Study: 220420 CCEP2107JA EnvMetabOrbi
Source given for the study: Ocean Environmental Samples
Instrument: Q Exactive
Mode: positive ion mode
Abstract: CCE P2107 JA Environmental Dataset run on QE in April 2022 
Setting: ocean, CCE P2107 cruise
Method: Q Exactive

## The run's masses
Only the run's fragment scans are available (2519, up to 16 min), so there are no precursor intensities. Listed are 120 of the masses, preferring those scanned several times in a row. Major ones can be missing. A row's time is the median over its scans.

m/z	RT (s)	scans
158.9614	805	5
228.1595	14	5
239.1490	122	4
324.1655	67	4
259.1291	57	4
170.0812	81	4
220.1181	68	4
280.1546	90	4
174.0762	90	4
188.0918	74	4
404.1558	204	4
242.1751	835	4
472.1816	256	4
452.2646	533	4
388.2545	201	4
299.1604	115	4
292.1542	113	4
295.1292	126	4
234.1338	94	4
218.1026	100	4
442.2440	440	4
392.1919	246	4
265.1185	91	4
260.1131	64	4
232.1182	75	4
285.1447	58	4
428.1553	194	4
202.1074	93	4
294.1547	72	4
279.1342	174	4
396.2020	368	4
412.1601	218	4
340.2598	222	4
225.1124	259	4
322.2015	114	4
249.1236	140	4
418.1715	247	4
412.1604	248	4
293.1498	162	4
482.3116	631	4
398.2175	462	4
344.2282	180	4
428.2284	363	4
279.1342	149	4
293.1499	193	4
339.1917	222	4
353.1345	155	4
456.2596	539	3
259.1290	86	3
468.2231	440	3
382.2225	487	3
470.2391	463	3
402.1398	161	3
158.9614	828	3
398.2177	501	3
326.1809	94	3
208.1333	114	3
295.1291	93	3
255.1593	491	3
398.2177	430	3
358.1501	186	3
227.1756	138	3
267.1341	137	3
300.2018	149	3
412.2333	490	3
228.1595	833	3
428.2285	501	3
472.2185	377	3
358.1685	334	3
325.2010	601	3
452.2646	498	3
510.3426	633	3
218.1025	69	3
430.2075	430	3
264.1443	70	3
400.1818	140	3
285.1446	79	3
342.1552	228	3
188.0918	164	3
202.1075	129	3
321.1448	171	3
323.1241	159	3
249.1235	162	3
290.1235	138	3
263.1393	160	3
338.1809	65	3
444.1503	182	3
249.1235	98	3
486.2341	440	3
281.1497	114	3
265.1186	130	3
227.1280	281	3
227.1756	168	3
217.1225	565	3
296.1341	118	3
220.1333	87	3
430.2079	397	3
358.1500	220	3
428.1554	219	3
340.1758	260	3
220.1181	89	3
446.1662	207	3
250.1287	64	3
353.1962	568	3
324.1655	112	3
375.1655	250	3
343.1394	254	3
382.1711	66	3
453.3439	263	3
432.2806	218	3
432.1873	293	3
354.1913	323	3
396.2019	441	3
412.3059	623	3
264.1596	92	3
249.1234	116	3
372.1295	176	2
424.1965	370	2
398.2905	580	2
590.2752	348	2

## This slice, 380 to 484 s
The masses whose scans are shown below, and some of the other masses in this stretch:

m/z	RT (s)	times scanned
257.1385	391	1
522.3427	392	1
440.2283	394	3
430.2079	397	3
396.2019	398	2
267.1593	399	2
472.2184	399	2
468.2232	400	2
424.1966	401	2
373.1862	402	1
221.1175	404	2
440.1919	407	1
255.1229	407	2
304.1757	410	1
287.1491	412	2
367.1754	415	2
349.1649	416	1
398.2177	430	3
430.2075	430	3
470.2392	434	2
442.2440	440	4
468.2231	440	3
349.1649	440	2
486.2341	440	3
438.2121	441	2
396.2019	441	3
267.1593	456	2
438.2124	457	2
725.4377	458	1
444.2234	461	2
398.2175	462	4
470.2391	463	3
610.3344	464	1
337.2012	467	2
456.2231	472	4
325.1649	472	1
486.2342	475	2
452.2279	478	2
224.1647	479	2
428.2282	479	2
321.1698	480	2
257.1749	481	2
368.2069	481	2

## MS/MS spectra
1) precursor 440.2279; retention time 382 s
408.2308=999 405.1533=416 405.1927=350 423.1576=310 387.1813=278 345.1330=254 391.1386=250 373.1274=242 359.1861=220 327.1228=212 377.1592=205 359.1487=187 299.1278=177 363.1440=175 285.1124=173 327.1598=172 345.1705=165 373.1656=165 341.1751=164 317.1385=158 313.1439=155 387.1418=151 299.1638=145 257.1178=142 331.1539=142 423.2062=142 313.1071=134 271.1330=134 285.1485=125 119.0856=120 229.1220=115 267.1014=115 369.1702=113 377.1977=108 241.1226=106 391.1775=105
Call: C22H34NO8+; most likely C22H30O8 as [M+NH4]+. No structure assigned.

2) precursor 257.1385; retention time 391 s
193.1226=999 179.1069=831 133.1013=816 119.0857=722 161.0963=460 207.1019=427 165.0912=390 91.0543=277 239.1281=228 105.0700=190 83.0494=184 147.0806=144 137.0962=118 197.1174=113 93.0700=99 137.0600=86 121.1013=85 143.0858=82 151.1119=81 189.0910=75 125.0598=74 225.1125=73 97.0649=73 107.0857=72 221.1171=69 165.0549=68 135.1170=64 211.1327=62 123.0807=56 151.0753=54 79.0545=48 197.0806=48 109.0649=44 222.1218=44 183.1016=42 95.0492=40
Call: C13H21O5+; most likely C13H20O5 as [M+H]+. No structure assigned. Estimated probability 0.97.
Assigned peaks: 79.0545 C6H7+ | 83.0494 C5H7O+ | 91.0543 C7H7+ | 93.0700 C7H9+ | 95.0492 C6H7O+ | 97.0649 C6H9O+ | 105.0700 C8H9+ | 107.0857 C8H11+ | 109.0649 C7H9O+ | 119.0857 C9H11+ | 121.1013 C9H13+ | 123.0807 C8H11O+ | 125.0598 C7H9O2+ | 133.1013 C10H13+ | 135.1170 C10H15+ | 137.0600 C8H9O2+ | 137.0962 C9H13O+ | 143.0858 C11H11+ | 147.0806 C10H11O+ | 151.0753 C9H11O2+ | 151.1119 C10H15O+ | 161.0963 C11H13O+ | 165.0912 C10H13O2+ | 179.1069 C11H15O2+ | 183.1016 C10H15O3+ | 189.0910 C12H13O2+ | 193.1226 C12H17O2+ | 197.0806 C10H13O4+ | 197.1174 C11H17O3+ | 207.1019 C12H15O3+ | 211.1327 C12H19O3+ | 221.1171 C13H17O3+ | 225.1125 C12H17O4+ | 239.1281 C13H19O4+

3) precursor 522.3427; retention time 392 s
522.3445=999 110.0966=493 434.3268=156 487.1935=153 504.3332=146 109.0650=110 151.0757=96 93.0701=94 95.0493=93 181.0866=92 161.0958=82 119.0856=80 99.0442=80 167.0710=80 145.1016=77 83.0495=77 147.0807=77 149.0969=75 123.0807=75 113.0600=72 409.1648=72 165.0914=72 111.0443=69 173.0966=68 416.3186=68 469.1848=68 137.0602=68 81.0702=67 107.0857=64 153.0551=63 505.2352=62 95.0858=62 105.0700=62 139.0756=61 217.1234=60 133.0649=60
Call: Ion formula probably C29H48NO7+. Estimated probability 0.84.
Assigned peaks: 81.0702 C6H9+ | 83.0495 C5H7O+ | 93.0701 C7H9+ | 95.0493 C6H7O+ | 95.0858 C7H11+ | 99.0442 C5H7O2+ | 105.0700 C8H9+ | 107.0857 C8H11+ | 109.0650 C7H9O+ | 110.0966 C7H12N+ | 111.0443 C6H7O2+ | 113.0600 C6H9O2+ | 119.0856 C9H11+ | 123.0807 C8H11O+ | 133.0649 C9H9O+ | 137.0602 C8H9O2+ | 139.0756 C8H11O2+ | 145.1016 C11H13+ | 147.0807 C10H11O+ | 149.0969 C10H13O+ | 151.0757 C9H11O2+ | 153.0551 C8H9O3+ | 161.0958 C11H13O+ | 165.0914 C10H13O2+ | 167.0710 C9H11O3+ | 173.0966 C12H13O+ | 181.0866 C10H13O3+ | 217.1234 C14H17O2+ | 434.3268 C26H44NO4+ | 504.3332 C29H46NO6+ | 522.3445 precursor

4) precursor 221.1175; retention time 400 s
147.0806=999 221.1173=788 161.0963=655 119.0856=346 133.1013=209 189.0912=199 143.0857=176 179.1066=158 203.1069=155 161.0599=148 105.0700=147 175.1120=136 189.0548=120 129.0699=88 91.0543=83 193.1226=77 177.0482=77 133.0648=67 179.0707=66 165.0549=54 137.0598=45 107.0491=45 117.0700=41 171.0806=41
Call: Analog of Methyl jasmonate (CCC=CCC1C(=O)CCC1CC(=O)OC); mass difference -4.0313, -H4. (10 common, 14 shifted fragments) That gives C13H16O3 ([M+H]+). The scaffold is a hypothesis.
Assigned peaks: 91.0543 C7H7+ | 105.0700 C8H9+ | 117.0700 C9H9+ | 119.0856 C9H11+ | 129.0699 C10H9+ | 133.1013 C10H13+ | 137.0598 C8H9O2+ | 143.0857 C11H11+ | 147.0806 C10H11O+ | 161.0963 C11H13O+ | 165.0549 C9H9O3+ | 171.0806 C12H11O+ | 175.1120 C12H15O+ | 179.0707 C10H11O3+ | 189.0912 C12H13O2+ | 193.1226 C12H17O2+ | 203.1069 C13H15O2+ | 221.1173 precursor

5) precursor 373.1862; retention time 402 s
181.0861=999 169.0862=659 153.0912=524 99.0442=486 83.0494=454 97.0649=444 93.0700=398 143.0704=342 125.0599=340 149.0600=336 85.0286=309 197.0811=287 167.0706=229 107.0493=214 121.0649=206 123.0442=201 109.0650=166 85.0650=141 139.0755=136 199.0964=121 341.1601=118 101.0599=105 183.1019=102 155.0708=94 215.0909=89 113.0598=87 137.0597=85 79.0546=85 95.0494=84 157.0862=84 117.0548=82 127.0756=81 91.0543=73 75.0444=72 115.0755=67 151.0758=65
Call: Ion formula C18H29O8+; adduct and structure open. Estimated probability 0.95.
Assigned peaks: 75.0444 C3H7O2+ | 79.0546 C6H7+ | 83.0494 C5H7O+ | 85.0286 C4H5O2+ | 85.0650 C5H9O+ | 91.0543 C7H7+ | 93.0700 C7H9+ | 95.0494 C6H7O+ | 97.0649 C6H9O+ | 99.0442 C5H7O2+ | 101.0599 C5H9O2+ | 107.0493 C7H7O+ | 109.0650 C7H9O+ | 113.0598 C6H9O2+ | 115.0755 C6H11O2+ | 117.0548 C5H9O3+ | 121.0649 C8H9O+ | 123.0442 C7H7O2+ | 125.0599 C7H9O2+ | 127.0756 C7H11O2+ | 137.0597 C8H9O2+ | 139.0755 C8H11O2+ | 143.0704 C7H11O3+ | 149.0600 C9H9O2+ | 151.0758 C9H11O2+ | 153.0912 C9H13O2+ | 155.0708 C8H11O3+ | 157.0862 C8H13O3+ | 167.0706 C9H11O3+ | 169.0862 C9H13O3+ | 181.0861 C10H13O3+ | 183.1019 C10H15O3+ | 197.0811 C10H13O4+ | 199.0964 C10H15O4+ | 215.0909 C10H15O5+ | 341.1601 C17H25O7+

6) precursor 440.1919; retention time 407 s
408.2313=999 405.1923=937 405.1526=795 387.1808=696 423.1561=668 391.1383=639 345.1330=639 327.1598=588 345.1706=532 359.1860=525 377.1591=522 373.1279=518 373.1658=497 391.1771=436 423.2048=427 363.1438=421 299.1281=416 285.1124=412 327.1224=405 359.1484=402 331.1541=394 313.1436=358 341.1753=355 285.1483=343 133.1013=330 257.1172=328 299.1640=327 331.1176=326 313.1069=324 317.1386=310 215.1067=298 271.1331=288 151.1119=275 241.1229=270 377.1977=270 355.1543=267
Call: C21H30NO9+; most likely C21H26O9 as [M+NH4]+. No structure assigned. Estimated probability 0.95.
Assigned peaks: 133.1013 C10H13+ | 151.1119 C10H15O+ | 215.1067 C14H15O2+ | 241.1229 C16H17O2+ | 257.1172 C16H17O3+ | 271.1331 C17H19O3+ | 285.1483 C18H21O3+ | 299.1281 C18H19O4+ | 299.1640 C19H23O3+ | 313.1069 C18H17O5+ | 313.1436 C19H21O4+ | 317.1386 C18H21O5+ | 327.1224 C19H19O5+ | 327.1598 C20H23O4+ | 331.1176 C18H19O6+ | 331.1541 C19H23O5+ | 345.1330 C19H21O6+ | 345.1706 C20H25O5+ | 359.1484 C20H23O6+ | 363.1438 C19H23O7+ | 373.1279 C20H21O7+ | 377.1591 C20H25O7+ | 391.1383 C20H23O8+

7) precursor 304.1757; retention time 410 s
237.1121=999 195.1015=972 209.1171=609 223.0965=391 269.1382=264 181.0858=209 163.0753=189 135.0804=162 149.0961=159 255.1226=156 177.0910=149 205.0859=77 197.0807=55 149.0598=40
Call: Ion formula C14H26NO6+; adduct and structure open. Estimated probability 1.00.
Assigned peaks: 135.0804 C9H11O+ | 149.0598 C9H9O2+ | 149.0961 C10H13O+ | 163.0753 C10H11O2+ | 177.0910 C11H13O2+ | 195.1015 C11H15O3+ | 205.0859 C12H13O3+ | 209.1171 C12H17O3+ | 223.0965 C12H15O4+ | 237.1121 C13H17O4+ | 255.1226 C13H19O5+ | 269.1382 C14H21O5+

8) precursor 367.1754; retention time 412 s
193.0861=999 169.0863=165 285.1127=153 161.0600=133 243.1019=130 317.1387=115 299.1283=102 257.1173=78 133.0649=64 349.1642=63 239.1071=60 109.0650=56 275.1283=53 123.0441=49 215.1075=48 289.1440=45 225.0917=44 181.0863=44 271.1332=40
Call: C19H27O7+; most likely C19H26O7 as [M+H]+. No structure assigned. Estimated probability 0.90.
Assigned peaks: 109.0650 C7H9O+ | 123.0441 C7H7O2+ | 133.0649 C9H9O+ | 161.0600 C10H9O2+ | 169.0863 C9H13O3+ | 181.0863 C10H13O3+ | 193.0861 C11H13O3+ | 215.1075 C14H15O2+ | 239.1071 C16H15O2+ | 257.1173 C16H17O3+ | 271.1332 C17H19O3+ | 275.1283 C16H19O4+ | 285.1127 C17H17O4+ | 289.1440 C17H21O4+ | 299.1283 C18H19O4+ | 317.1387 C18H21O5+ | 349.1642 C19H25O6+

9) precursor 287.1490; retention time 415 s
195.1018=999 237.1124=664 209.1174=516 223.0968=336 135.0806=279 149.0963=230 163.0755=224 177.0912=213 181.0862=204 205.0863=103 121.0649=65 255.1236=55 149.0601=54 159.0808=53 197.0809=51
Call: C14H23O6+; most likely C14H22O6 as [M+H]+. No structure assigned. Estimated probability 0.96.
Assigned peaks: 121.0649 C8H9O+ | 135.0806 C9H11O+ | 149.0601 C9H9O2+ | 149.0963 C10H13O+ | 159.0808 C11H11O+ | 177.0912 C11H13O2+ | 181.0862 C10H13O3+ | 195.1018 C11H15O3+ | 197.0809 C10H13O4+ | 205.0863 C12H13O3+ | 209.1174 C12H17O3+ | 223.0968 C12H15O4+ | 237.1124 C13H17O4+ | 255.1236 C13H19O5+

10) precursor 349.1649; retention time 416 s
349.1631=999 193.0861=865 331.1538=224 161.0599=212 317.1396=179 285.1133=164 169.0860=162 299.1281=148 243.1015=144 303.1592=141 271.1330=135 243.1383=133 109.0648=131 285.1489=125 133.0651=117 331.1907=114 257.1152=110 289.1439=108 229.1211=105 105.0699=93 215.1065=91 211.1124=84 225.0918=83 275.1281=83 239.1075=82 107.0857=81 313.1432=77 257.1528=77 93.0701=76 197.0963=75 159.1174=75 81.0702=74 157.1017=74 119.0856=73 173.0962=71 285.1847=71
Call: Elutes with scan 8, and together they fit one molecule, C19H26O7, as [M+H]+ there and [M+H-H2O]+ here. So this ion is probably C19H25O6+.
Assigned peaks: 81.0702 C6H9+ | 93.0701 C7H9+ | 105.0699 C8H9+ | 107.0857 C8H11+ | 109.0648 C7H9O+ | 119.0856 C9H11+ | 133.0651 C9H9O+ | 157.1017 C12H13+ | 159.1174 C12H15+ | 161.0599 C10H9O2+ | 169.0860 C9H13O3+ | 173.0962 C12H13O+ | 193.0861 C11H13O3+ | 197.0963 C14H13O+ | 211.1124 C15H15O+ | 215.1065 C14H15O2+ | 239.1075 C16H15O2+ | 243.1015 C15H15O3+ | 243.1383 C16H19O2+ | 271.1330 C17H19O3+ | 275.1281 C16H19O4+ | 285.1133 C17H17O4+ | 285.1489 C18H21O3+ | 289.1439 C17H21O4+ | 299.1281 C18H19O4+ | 303.1592 C18H23O4+ | 313.1432 C19H21O4+ | 317.1396 C18H21O5+ | 331.1538 C19H23O5+ | 349.1631 precursor

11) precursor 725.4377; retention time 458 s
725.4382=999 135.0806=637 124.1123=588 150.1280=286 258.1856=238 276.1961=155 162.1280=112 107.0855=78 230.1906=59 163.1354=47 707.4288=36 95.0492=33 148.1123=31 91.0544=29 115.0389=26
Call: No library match. Tentative formulas, best first: C41H61N2O9+, score 0.56. If right, neutral C41H60N2O9, [M+H]+. Assuming C41H61N2O9+: assigned ions: 707.4288 C41H59N2O8+, 276.1961 C17H26NO2+, 258.1856 C17H24NO+, 230.1906 C16H24N+, 162.1280 C11H16N+, 150.1280 C10H16N+, 148.1123 C10H14N+, 135.0806 C9H11O+, 124.1123 C8H14N+, 115.0389 C5H7O3+, 107.0855 C8H11+, 95.0492 C6H7O+, 91.0544 C7H7+.

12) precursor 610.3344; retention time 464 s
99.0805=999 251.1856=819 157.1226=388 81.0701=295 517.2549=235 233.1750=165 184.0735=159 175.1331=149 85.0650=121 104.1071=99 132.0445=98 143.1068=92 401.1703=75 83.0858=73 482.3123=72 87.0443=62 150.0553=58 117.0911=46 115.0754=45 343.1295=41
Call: C30H48N3O10+; most likely C30H44N2O10 as [M+NH4]+. No structure assigned. Estimated probability 0.81.
Assigned peaks: 81.0701 C6H9+ | 83.0858 C6H11+ | 85.0650 C5H9O+ | 87.0443 C4H7O2+ | 99.0805 C6H11O+ | 104.1071 C5H14NO+ | 115.0754 C6H11O2+ | 117.0911 C6H13O2+ | 132.0445 C8H6NO+ | 143.1068 C8H15O2+ | 150.0553 C8H8NO2+ | 157.1226 C9H17O2+ | 175.1331 C9H19O3+ | 233.1750 C12H25O4+ | 251.1856 C12H27O5+ | 482.3123 C26H44NO7+ | 517.2549 C27H37N2O8+

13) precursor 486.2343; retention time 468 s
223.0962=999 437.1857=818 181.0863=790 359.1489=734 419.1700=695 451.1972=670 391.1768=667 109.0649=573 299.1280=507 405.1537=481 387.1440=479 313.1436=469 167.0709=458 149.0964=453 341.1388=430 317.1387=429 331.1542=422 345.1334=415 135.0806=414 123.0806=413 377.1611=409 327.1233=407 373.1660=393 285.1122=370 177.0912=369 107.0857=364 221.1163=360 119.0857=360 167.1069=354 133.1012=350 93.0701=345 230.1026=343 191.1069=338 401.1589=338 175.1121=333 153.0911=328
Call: Ion formula C23H36NO10+; adduct and structure open. Estimated probability 0.99.
Assigned peaks: 93.0701 C7H9+ | 107.0857 C8H11+ | 109.0649 C7H9O+ | 119.0857 C9H11+ | 123.0806 C8H11O+ | 133.1012 C10H13+ | 135.0806 C9H11O+ | 149.0964 C10H13O+ | 153.0911 C9H13O2+ | 167.0709 C9H11O3+ | 167.1069 C10H15O2+ | 175.1121 C12H15O+ | 177.0912 C11H13O2+ | 181.0863 C10H13O3+ | 191.1069 C12H15O2+ | 223.0962 C12H15O4+ | 230.1026 C10H16NO5+ | 341.1388 C20H21O5+ | 359.1489 C20H23O6+ | 373.1660 C21H25O6+ | 387.1440 C21H23O7+ | 401.1589 C22H25O7+ | 405.1537 C21H25O8+ | 419.1700 C22H27O8+ | 451.1972 C23H31O9+

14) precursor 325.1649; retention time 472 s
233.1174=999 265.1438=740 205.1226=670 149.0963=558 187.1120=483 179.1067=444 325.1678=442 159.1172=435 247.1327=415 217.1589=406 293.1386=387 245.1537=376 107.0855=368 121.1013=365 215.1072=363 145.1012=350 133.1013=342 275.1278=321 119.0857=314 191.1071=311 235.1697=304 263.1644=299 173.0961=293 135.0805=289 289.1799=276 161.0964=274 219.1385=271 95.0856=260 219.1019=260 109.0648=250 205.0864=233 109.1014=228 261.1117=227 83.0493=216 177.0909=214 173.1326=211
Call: C17H25O6+; most likely C17H24O6 as [M+H]+. No structure assigned. Estimated probability 0.83.
Assigned peaks: 83.0493 C5H7O+ | 95.0856 C7H11+ | 107.0855 C8H11+ | 109.0648 C7H9O+ | 109.1014 C8H13+ | 119.0857 C9H11+ | 121.1013 C9H13+ | 133.1013 C10H13+ | 135.0805 C9H11O+ | 145.1012 C11H13+ | 149.0963 C10H13O+ | 159.1172 C12H15+ | 161.0964 C11H13O+ | 173.0961 C12H13O+ | 173.1326 C13H17+ | 177.0909 C11H13O2+ | 179.1067 C11H15O2+ | 187.1120 C13H15O+ | 191.1071 C12H15O2+ | 205.0864 C12H13O3+ | 205.1226 C13H17O2+ | 215.1072 C14H15O2+ | 217.1589 C15H21O+ | 219.1019 C13H15O3+ | 219.1385 C14H19O2+ | 233.1174 C14H17O3+ | 235.1697 C15H23O2+ | 245.1537 C16H21O2+ | 247.1327 C15H19O3+ | 261.1117 C15H17O4+ | 263.1644 C16H23O3+ | 265.1438 C15H21O4+ | 275.1278 C16H19O4+ | 293.1386 C16H21O5+ | 325.1678 precursor

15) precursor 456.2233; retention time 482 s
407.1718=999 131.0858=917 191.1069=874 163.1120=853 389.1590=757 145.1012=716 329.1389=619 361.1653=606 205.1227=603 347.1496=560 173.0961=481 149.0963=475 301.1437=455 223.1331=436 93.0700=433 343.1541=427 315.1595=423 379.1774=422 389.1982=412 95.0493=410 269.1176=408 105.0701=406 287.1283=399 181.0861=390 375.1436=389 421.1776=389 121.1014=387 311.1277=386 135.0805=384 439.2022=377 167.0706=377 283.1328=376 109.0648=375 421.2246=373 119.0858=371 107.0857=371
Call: C22H34NO9+; most likely C22H30O9 as [M+NH4]+. No structure assigned. Estimated probability 0.98.
Assigned peaks: 93.0700 C7H9+ | 95.0493 C6H7O+ | 105.0701 C8H9+ | 107.0857 C8H11+ | 109.0648 C7H9O+ | 119.0858 C9H11+ | 121.1014 C9H13+ | 131.0858 C10H11+ | 135.0805 C9H11O+ | 145.1012 C11H13+ | 149.0963 C10H13O+ | 163.1120 C11H15O+ | 167.0706 C9H11O3+ | 173.0961 C12H13O+ | 181.0861 C10H13O3+ | 191.1069 C12H15O2+ | 205.1227 C13H17O2+ | 223.1331 C13H19O3+ | 311.1277 C19H19O4+ | 315.1595 C19H23O4+ | 329.1389 C19H21O5+ | 343.1541 C20H23O5+ | 347.1496 C19H23O6+ | 361.1653 C20H25O6+ | 375.1436 C20H23O7+ | 389.1590 C21H25O7+

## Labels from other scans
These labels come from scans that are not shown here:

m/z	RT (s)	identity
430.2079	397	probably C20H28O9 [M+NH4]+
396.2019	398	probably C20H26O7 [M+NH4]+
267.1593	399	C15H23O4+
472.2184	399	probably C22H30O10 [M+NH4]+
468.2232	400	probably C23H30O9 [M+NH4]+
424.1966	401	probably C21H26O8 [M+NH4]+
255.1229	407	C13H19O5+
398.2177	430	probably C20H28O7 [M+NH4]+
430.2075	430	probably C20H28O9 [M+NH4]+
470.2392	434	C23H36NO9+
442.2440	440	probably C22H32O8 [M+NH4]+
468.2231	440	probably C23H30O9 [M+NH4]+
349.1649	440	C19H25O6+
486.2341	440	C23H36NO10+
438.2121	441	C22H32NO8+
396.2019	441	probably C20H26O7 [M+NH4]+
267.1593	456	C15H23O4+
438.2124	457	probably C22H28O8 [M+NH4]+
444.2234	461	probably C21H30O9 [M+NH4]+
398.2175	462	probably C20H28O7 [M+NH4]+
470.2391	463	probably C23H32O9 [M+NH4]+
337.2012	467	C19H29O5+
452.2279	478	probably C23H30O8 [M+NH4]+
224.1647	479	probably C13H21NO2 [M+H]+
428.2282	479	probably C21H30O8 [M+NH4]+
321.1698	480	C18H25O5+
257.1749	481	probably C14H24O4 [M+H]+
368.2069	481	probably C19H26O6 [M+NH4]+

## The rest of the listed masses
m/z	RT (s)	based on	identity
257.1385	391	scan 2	probably C13H20O5 [M+H]+
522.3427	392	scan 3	tentatively C29H48NO7+
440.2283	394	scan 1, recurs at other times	probably C22H30O8 [M+NH4]+ (perhaps background, or a peak's tail)
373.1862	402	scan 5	C18H29O8+
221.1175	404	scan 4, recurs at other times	probably C13H16O3 [M+H]+ (perhaps background, or a peak's tail)
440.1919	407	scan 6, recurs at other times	probably C21H26O9 [M+NH4]+ (perhaps background, or a peak's tail)
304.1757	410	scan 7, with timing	probably [M+NH4]+ of the molecule that gives 287.1491 (C14H22O6)
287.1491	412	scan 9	probably C14H22O6 [M+H]+
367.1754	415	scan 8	probably C19H26O7 [M+H]+
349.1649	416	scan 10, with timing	probably [M+H-H2O]+ of the molecule that gives 367.1754 (C19H26O7)
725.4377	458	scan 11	unknown
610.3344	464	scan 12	probably C30H44N2O10 [M+NH4]+
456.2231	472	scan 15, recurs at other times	probably C22H30O9 [M+NH4]+ (perhaps background, or a peak's tail)
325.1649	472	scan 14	probably C17H24O6 [M+H]+
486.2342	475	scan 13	C23H36NO10+

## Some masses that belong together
- At 412 s, 2 masses probably come from one molecule, C14H22O6: 287.1491 [M+H]+ and 304.1757 [M+NH4]+.
- At 415 s, 2 masses probably come from one molecule, C19H26O7: 367.1754 [M+H]+ and 349.1649 [M+H-H2O]+.